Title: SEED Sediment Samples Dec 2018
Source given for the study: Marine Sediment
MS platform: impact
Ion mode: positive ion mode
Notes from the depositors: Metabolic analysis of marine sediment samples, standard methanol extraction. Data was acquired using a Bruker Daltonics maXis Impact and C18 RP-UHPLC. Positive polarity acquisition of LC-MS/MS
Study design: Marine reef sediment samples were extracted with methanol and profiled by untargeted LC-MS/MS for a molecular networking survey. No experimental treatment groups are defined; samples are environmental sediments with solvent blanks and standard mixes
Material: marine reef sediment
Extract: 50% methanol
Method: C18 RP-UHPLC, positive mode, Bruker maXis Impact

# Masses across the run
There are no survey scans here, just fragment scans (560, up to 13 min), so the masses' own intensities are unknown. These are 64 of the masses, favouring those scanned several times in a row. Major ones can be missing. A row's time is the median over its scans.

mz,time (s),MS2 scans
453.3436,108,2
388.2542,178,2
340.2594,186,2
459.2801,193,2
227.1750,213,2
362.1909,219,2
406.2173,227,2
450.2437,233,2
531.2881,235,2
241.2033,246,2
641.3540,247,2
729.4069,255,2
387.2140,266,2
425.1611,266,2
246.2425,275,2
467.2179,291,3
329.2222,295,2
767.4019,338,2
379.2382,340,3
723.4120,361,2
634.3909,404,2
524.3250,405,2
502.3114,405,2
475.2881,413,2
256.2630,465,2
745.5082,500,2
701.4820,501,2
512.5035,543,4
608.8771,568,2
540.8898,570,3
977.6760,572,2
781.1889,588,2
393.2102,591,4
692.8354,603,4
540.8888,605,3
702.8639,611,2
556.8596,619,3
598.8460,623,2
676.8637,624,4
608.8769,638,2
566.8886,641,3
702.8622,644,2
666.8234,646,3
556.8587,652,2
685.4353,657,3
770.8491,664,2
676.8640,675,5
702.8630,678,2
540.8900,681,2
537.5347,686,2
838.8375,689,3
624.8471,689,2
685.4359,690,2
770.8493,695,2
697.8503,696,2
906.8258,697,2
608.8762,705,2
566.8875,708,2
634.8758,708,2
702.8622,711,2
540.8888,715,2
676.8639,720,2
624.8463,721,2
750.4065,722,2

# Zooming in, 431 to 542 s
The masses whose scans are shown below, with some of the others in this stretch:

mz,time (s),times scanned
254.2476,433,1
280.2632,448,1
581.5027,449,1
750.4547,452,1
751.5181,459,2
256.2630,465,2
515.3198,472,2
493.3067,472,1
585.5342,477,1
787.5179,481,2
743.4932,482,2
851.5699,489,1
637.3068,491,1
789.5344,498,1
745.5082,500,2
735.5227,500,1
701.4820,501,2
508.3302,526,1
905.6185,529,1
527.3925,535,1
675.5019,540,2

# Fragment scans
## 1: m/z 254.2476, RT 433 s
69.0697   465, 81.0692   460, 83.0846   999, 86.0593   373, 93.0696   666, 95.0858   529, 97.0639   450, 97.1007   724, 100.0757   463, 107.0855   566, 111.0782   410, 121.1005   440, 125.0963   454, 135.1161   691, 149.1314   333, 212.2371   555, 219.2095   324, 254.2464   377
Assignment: Fragment formulas: 135.1161 C10H15+, 97.1007 C7H13+, 83.0846 C6H11+. Ion C16H32NO+, likely [M+H]+ of C16H31NO; structure open. Likely class: Fatty Acyls.

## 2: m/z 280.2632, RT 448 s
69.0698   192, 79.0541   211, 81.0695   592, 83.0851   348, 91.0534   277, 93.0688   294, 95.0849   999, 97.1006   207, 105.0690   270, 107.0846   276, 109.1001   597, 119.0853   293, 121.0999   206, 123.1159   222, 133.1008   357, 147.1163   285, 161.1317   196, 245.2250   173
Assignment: Fragments: 133.1008 C10H13+, 109.1001 C8H13+, 95.0849 C7H11+, 81.0695 C6H9+. Composition C18H34NO+; not identified further. Likely class: Fatty Acyls.

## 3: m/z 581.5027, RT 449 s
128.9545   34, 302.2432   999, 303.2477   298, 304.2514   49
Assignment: Composition C36H66N2NaO2+; not identified further. This ion alone may not settle the call.

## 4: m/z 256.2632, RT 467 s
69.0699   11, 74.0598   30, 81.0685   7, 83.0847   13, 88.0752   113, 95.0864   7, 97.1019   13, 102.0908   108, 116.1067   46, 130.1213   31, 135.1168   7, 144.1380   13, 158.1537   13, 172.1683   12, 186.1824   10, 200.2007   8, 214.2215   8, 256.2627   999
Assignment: Fragments: 116.1067 C6H14NO+, 102.0908 C5H12NO+, 88.0752 C4H10NO+, 74.0598 C3H8NO+. Likely amylamine-C11:0, CCCCCCCCCCC(=O)NCCCCC or a close isomer (C16H33NO, [M+H]+).

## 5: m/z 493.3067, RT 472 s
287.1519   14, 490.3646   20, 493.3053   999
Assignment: Best ion formula, uncertain: C30H41N2O4+. A better scan would help confirm this.

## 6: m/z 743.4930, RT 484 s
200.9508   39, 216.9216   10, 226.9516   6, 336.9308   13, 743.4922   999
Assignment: Best ion formula, uncertain: C38H72NaO12+. This ion alone may not settle the call.

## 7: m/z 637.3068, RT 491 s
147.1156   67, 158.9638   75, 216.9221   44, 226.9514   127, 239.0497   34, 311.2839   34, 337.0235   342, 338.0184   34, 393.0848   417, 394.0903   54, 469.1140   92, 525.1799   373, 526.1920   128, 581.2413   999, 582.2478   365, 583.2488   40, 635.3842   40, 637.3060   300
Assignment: Peaks explained: 581.2413 C29H43O8P2+, 525.1799 C25H35O8P2+, 393.0848 C15H23O8P2+, 337.0235 C11H15O8P2+. Best ion formula, uncertain: C33H51O8P2+.
Ranked candidates for C33H50O8P2 [M+H]+: CC(C)(C)c1ccc(OP2(=O)OCC3(CO2)COP(=O)(Oc2ccc(C(C)(C)C)cc2C(C)(C)C)OC3)c(C(C)(C)C)c1 47% | not listed 53%

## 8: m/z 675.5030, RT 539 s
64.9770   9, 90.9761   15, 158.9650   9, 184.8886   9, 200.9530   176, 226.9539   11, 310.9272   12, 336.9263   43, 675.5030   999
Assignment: Likely inorganic or metal-containing ion.

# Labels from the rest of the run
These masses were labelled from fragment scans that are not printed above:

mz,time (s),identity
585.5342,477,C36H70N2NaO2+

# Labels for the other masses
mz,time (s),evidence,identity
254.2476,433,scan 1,probably C16H31NO [M+H]+
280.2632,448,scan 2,C18H34NO+
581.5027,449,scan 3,probably C36H66N2NaO2+
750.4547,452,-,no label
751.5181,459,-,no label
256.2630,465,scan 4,"likely amylamine-C11:0 or an isomer, C16H33NO [M+H]+"
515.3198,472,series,"probably a PEG-type polymer or detergent, in a series 44.026 Da apart in neutral mass"
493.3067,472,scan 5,tentatively C30H41N2O4+
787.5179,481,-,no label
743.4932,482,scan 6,tentatively C38H72NaO12+
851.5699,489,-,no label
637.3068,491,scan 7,tentatively C33H51O8P2+
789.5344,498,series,"probably a PEG-type polymer or detergent, in a series 44.026 Da apart in neutral mass"
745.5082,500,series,"probably a PEG-type polymer or detergent, in a series 44.026 Da apart in neutral mass"
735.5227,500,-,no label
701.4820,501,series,"probably a PEG-type polymer or detergent, in a series 44.026 Da apart in neutral mass"
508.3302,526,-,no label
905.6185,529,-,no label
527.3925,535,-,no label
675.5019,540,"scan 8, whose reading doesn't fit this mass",no label